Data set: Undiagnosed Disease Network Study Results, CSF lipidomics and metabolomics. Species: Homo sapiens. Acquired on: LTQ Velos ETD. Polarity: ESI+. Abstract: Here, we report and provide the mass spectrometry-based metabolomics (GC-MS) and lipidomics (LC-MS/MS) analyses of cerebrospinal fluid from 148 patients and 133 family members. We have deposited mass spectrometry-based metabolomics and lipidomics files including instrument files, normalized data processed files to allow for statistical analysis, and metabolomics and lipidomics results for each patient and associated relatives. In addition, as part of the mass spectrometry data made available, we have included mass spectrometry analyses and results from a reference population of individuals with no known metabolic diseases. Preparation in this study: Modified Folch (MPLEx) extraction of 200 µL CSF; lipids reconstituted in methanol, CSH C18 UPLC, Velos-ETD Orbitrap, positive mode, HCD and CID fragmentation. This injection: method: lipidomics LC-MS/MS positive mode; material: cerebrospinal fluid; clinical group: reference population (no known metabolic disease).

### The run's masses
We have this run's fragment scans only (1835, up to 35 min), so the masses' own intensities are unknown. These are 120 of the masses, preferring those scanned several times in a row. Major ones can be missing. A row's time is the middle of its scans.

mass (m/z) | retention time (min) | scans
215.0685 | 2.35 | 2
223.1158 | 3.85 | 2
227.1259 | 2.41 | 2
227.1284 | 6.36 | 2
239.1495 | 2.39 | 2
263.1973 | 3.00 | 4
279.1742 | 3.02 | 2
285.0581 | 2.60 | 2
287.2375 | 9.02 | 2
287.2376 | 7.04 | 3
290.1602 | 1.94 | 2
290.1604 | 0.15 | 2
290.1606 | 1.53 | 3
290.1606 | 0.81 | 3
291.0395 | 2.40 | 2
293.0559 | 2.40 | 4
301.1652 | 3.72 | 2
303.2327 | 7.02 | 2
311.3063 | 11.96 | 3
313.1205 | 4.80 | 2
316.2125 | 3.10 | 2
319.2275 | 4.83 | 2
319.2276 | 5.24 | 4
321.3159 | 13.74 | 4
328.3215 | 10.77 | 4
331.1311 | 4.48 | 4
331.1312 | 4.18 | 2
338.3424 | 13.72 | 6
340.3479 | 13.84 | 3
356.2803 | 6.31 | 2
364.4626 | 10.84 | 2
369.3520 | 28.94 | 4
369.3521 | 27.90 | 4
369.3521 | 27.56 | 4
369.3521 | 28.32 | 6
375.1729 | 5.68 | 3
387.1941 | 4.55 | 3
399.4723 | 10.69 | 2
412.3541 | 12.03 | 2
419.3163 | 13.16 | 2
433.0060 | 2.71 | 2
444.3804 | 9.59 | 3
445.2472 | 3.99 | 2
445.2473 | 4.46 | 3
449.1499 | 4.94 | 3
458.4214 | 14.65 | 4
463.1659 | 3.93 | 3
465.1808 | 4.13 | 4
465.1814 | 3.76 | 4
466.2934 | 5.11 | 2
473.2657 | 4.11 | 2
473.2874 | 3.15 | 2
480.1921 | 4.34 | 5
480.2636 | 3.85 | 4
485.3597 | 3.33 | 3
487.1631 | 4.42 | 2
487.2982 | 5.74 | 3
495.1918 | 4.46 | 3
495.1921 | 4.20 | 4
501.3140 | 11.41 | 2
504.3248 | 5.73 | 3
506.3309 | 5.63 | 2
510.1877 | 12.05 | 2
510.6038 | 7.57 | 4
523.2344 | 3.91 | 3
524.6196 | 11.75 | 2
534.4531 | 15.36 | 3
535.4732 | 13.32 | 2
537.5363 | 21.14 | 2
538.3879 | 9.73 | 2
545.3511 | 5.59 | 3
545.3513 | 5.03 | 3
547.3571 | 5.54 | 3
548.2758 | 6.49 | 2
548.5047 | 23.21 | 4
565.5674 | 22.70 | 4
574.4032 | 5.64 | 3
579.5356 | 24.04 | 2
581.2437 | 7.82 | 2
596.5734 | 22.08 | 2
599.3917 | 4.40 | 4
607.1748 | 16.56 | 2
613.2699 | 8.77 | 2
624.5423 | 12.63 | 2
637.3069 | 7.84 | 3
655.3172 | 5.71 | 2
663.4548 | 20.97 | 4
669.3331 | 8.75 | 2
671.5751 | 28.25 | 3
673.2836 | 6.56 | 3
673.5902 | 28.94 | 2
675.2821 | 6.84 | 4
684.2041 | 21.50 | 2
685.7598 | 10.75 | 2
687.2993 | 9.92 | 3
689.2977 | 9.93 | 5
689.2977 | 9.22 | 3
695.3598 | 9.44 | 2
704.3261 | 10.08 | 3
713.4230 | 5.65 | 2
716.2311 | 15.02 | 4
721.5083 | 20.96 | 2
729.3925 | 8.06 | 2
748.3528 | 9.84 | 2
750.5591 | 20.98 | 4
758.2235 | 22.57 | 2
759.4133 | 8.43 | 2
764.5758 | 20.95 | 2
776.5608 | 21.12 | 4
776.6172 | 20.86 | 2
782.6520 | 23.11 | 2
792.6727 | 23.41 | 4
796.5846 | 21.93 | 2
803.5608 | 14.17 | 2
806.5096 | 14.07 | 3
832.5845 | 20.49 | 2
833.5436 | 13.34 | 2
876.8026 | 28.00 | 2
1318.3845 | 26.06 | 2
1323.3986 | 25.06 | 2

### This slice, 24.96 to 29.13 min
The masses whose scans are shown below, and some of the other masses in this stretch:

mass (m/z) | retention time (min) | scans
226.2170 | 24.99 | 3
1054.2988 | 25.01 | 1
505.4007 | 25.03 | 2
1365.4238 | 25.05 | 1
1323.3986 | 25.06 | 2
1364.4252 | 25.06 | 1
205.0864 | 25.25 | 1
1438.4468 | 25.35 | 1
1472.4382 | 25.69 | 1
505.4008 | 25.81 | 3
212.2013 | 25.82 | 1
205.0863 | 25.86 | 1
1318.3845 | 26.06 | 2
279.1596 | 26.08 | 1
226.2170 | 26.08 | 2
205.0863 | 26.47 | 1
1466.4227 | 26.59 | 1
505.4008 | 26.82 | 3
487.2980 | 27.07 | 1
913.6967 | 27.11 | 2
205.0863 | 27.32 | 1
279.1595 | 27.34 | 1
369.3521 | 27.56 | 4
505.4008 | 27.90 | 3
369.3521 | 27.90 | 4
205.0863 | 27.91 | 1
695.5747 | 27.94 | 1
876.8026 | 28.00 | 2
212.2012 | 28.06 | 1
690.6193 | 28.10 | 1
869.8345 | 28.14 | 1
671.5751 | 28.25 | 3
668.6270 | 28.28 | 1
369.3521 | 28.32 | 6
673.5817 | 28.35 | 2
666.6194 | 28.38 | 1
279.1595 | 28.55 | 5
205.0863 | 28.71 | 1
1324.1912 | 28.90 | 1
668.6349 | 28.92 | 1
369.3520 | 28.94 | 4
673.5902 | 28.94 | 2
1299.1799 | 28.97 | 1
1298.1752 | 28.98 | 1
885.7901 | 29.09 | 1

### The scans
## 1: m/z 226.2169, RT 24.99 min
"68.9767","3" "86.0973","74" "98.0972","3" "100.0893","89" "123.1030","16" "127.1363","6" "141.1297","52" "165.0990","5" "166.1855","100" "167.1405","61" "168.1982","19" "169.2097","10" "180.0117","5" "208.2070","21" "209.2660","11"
Tentative composition C14H28NO+.

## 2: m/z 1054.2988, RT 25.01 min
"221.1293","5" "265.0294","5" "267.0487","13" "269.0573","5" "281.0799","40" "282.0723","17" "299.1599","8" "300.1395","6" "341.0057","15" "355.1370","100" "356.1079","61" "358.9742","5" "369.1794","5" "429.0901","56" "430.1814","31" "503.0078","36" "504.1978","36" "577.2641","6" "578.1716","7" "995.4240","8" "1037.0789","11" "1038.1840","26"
Reads as siloxane background ion. This scan alone may not settle the call. Confidence 0.93.

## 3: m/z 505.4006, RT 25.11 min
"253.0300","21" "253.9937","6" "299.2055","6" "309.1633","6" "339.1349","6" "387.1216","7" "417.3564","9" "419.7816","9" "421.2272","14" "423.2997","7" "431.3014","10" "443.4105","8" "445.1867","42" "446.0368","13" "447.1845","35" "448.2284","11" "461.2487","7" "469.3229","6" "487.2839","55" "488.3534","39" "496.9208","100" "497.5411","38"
Tentative composition C30H53N2O4+. This scan alone may not settle the call.

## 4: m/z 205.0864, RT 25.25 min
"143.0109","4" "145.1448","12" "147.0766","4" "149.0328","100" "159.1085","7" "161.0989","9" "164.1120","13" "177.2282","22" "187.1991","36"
Tentative composition C12H13O3+. This scan alone may not settle the call. Some main peaks are unassigned, so the spectrum may be mixed.

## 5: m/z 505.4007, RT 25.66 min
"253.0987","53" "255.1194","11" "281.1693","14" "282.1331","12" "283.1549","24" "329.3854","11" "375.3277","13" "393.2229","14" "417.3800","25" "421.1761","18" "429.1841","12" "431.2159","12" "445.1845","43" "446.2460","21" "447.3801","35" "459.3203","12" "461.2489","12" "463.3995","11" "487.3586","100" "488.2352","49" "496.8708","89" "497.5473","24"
Tentative composition C30H53N2O4+. This scan alone may not settle the call.

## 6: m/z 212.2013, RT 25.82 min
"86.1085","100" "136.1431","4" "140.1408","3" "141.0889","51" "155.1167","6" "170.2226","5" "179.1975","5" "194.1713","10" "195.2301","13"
Tentative composition C13H26NO+. Confidence 0.79.

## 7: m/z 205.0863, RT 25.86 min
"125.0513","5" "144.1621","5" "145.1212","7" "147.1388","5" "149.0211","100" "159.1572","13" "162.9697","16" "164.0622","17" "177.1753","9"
Tentative composition C12H13O3+. This scan alone may not settle the call. Some main peaks are unassigned, so the spectrum may be mixed.

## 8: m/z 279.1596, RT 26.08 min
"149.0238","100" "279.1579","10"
Likely formula C16H22O4 ([M+H]+, ion C16H23O4+). Confidence 0.85. Likely class: Benzene and substituted derivatives.
Peak assignments: 149.0238 C8H5O3+ | 279.1579 C16H23O4+ (precursor)

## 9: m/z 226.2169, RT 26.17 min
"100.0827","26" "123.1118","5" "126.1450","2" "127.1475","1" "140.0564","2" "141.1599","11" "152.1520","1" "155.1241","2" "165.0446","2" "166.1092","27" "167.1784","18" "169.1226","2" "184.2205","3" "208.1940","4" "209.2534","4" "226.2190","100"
Tentative composition C14H28NO+. This scan alone may not settle the call.

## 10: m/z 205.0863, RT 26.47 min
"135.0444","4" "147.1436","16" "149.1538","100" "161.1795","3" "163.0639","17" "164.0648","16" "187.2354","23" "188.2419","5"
Tentative composition C12H13O3+. This scan alone may not settle the call. Some main peaks are unassigned, so the spectrum may be mixed.

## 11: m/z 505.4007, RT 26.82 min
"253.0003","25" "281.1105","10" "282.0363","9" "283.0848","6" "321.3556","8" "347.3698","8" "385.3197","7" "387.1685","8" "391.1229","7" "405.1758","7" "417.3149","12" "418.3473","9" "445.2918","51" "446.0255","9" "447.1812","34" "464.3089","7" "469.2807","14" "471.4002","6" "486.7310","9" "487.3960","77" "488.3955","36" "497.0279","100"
Tentative composition C30H53N2O4+. This scan alone may not settle the call.

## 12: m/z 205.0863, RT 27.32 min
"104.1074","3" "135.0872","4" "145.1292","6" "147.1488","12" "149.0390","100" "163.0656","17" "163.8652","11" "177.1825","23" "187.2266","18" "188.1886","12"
Tentative composition C12H13O3+. This scan alone may not settle the call.

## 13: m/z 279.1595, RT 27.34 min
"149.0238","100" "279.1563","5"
Likely formula C16H22O4 ([M+H]+, ion C16H23O4+). Confidence 0.84. Likely class: Benzene and substituted derivatives.
Ranked candidates for C16H22O4 [M+H]+: Diisobutyl phthalate, CC(C)COC(=O)c1ccccc1C(=O)OCC(C)C, p=0.21 | Dibutyl phthalate, CCCCOC(=O)c1ccccc1C(=O)OCCCC, p=0.06 | Octyl hydrogen phthalate, CCCCCCCCOC(=O)c1ccccc1C(=O)O, p=0.06 | other, p=0.67
Peak assignments: 149.0238 C8H5O3+ | 279.1563 C16H23O4+ (precursor)

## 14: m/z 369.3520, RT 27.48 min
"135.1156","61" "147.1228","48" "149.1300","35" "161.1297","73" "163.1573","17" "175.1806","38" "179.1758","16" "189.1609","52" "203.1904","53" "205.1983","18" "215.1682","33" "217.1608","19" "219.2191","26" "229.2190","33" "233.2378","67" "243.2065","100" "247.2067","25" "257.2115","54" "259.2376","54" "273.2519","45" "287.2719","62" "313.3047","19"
Tentative composition C27H45+. This scan alone may not settle the call. Some main peaks are unassigned, so the spectrum may be mixed.

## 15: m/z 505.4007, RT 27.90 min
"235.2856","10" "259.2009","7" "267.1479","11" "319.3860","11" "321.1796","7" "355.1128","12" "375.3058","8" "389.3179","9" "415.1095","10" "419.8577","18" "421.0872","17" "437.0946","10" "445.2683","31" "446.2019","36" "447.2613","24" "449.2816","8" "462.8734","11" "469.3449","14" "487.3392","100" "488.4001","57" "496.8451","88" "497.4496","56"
Tentative composition C30H53N2O4+. This scan alone may not settle the call.

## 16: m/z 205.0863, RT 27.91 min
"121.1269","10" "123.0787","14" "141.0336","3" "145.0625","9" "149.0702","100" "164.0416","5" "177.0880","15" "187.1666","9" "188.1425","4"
Tentative composition C12H13O3+. This scan alone may not settle the call. Some main peaks are unassigned, so the spectrum may be mixed.

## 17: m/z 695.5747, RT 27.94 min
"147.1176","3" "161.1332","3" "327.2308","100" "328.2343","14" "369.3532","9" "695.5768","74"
Likely the lipid CE 20:4 (C47H76O2, [M+Na]+). Confidence 0.80.

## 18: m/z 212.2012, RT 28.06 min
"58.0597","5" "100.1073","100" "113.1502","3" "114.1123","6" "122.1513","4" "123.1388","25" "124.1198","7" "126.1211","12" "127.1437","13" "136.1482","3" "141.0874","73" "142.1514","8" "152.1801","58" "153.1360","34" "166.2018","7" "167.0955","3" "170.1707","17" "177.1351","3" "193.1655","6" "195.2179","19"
Tentative composition C13H26NO+. This scan alone may not settle the call.

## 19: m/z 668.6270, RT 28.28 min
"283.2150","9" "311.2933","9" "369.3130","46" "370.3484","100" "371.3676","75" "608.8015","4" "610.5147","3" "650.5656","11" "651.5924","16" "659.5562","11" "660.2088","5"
Tentative composition C45H80NO2+. What was isolated is the M+2 isotope of that ion. Confidence 0.57.

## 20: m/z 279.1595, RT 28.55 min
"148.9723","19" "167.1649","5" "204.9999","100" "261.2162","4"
Ion formula C16H23O4+; adduct and structure open. This scan alone may not settle the call. Some main peaks are unassigned, so the spectrum may be mixed.

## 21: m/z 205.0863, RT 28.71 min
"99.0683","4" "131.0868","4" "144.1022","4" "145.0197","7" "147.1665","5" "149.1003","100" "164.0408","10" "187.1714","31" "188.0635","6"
Tentative composition C12H13O3+. This scan alone may not settle the call.

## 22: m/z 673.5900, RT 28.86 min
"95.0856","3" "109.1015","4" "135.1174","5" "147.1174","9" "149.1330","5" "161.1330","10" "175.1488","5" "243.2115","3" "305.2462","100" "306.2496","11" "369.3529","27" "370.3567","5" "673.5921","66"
Likely formula C45H78O2 ([M+Na]+, ion C45H78NaO2+). Confidence 0.97. Likely class: Steroids and steroid derivatives.
Peak assignments: 109.1015 C8H13+ | 135.1174 C10H15+ | 147.1174 C11H15+ | 149.1330 C11H17+ | 161.1330 C12H17+ | 175.1488 C13H19+ | 673.5921 C45H78NaO2+ (precursor)

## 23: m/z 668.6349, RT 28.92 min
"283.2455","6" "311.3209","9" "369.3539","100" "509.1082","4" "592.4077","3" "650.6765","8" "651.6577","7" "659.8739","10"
Appears at about the same time as scan 22, and together they fit one molecule, C45H78O2, as [M+Na]+ there and [M+NH4]+ here. [M+NH4]+ of CE 18:1, C45H78O2 (rule-based lipid annotation). The chain is known only by its carbons and double bonds.
Peak assignments: 369.3539 C27H45+

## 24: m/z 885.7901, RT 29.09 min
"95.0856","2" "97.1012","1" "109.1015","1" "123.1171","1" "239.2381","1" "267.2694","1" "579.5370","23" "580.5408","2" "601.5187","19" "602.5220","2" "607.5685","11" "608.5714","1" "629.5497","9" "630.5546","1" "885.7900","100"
Likely formula C55H106O6 ([M+Na]+, ion C55H106NaO6+). Confidence 0.99.
Peak assignments: 95.0856 C7H11+ | 109.1015 C8H13+ | 267.2694 C18H35O+ | 601.5187 C37H70NaO4+ | 629.5497 C39H74NaO4+ | 885.7900 C55H106NaO6+ (precursor)

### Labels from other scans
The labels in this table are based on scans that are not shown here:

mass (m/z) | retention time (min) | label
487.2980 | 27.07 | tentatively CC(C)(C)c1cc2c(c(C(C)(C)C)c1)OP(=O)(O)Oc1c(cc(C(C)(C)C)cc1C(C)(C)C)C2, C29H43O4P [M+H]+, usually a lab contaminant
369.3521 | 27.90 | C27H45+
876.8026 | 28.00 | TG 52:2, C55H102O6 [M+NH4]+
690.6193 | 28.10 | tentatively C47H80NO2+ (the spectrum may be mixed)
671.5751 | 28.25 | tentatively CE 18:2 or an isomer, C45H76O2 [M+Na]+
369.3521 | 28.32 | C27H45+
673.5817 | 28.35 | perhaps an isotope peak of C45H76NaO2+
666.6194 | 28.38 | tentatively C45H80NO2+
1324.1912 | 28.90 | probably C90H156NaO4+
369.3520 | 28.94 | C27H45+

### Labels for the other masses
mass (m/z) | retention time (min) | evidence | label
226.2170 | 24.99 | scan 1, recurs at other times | tentatively C14H28NO+ (perhaps background, or a peak's tail)
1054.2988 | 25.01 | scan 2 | probably a siloxane background ion
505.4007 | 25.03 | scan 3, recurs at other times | tentatively C30H53N2O4+ (perhaps background, or a peak's tail)
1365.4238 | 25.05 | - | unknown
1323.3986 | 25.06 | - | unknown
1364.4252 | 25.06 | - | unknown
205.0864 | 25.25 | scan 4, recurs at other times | tentatively C12H13O3+ (the spectrum may be mixed) (perhaps background, or a peak's tail)
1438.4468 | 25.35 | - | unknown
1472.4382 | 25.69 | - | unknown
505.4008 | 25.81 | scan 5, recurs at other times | tentatively C30H53N2O4+ (perhaps background, or a peak's tail)
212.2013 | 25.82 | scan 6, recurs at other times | tentatively C13H26NO+ (perhaps background, or a peak's tail)
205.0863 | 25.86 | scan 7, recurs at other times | tentatively C12H13O3+ (the spectrum may be mixed) (perhaps background, or a peak's tail)
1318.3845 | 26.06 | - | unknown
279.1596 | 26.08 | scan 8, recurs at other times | probably C16H22O4 [M+H]+ (perhaps background, or a peak's tail)
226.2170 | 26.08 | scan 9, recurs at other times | tentatively C14H28NO+ (perhaps background, or a peak's tail)
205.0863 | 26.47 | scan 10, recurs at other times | tentatively C12H13O3+ (the spectrum may be mixed) (perhaps background, or a peak's tail)
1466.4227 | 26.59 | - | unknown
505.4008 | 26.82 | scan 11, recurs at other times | tentatively C30H53N2O4+ (perhaps background, or a peak's tail)
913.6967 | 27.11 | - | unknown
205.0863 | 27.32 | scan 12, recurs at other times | tentatively C12H13O3+ (perhaps background, or a peak's tail)
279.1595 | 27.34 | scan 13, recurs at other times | probably C16H22O4 [M+H]+ (perhaps background, or a peak's tail)
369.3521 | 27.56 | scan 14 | tentatively C27H45+ (the spectrum may be mixed)
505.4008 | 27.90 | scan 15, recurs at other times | tentatively C30H53N2O4+ (perhaps background, or a peak's tail)
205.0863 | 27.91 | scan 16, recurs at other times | tentatively C12H13O3+ (the spectrum may be mixed) (perhaps background, or a peak's tail)
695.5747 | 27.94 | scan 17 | likely CE 20:4, C47H76O2 [M+Na]+
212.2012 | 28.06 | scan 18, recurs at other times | tentatively C13H26NO+ (perhaps background, or a peak's tail)
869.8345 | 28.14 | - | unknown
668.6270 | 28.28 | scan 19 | perhaps an isotope peak of C45H80NO2+
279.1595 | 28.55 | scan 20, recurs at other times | probably C16H23O4+ (the spectrum may be mixed) (perhaps background, or a peak's tail)
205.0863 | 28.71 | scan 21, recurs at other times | tentatively C12H13O3+ (perhaps background, or a peak's tail)
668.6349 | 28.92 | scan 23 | CE 18:1, C45H78O2 [M+NH4]+
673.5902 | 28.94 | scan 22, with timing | probably [M+Na]+ of the molecule that gives 668.6349 (CE 18:1)
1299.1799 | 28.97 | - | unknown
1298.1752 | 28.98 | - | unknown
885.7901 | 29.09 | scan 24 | probably C55H106O6 [M+Na]+

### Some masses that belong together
- At 28.92 min, 2 masses probably come from one molecule, CE 18:1 (C45H78O2): 668.6349 [M+NH4]+ and 673.5902 [M+Na]+.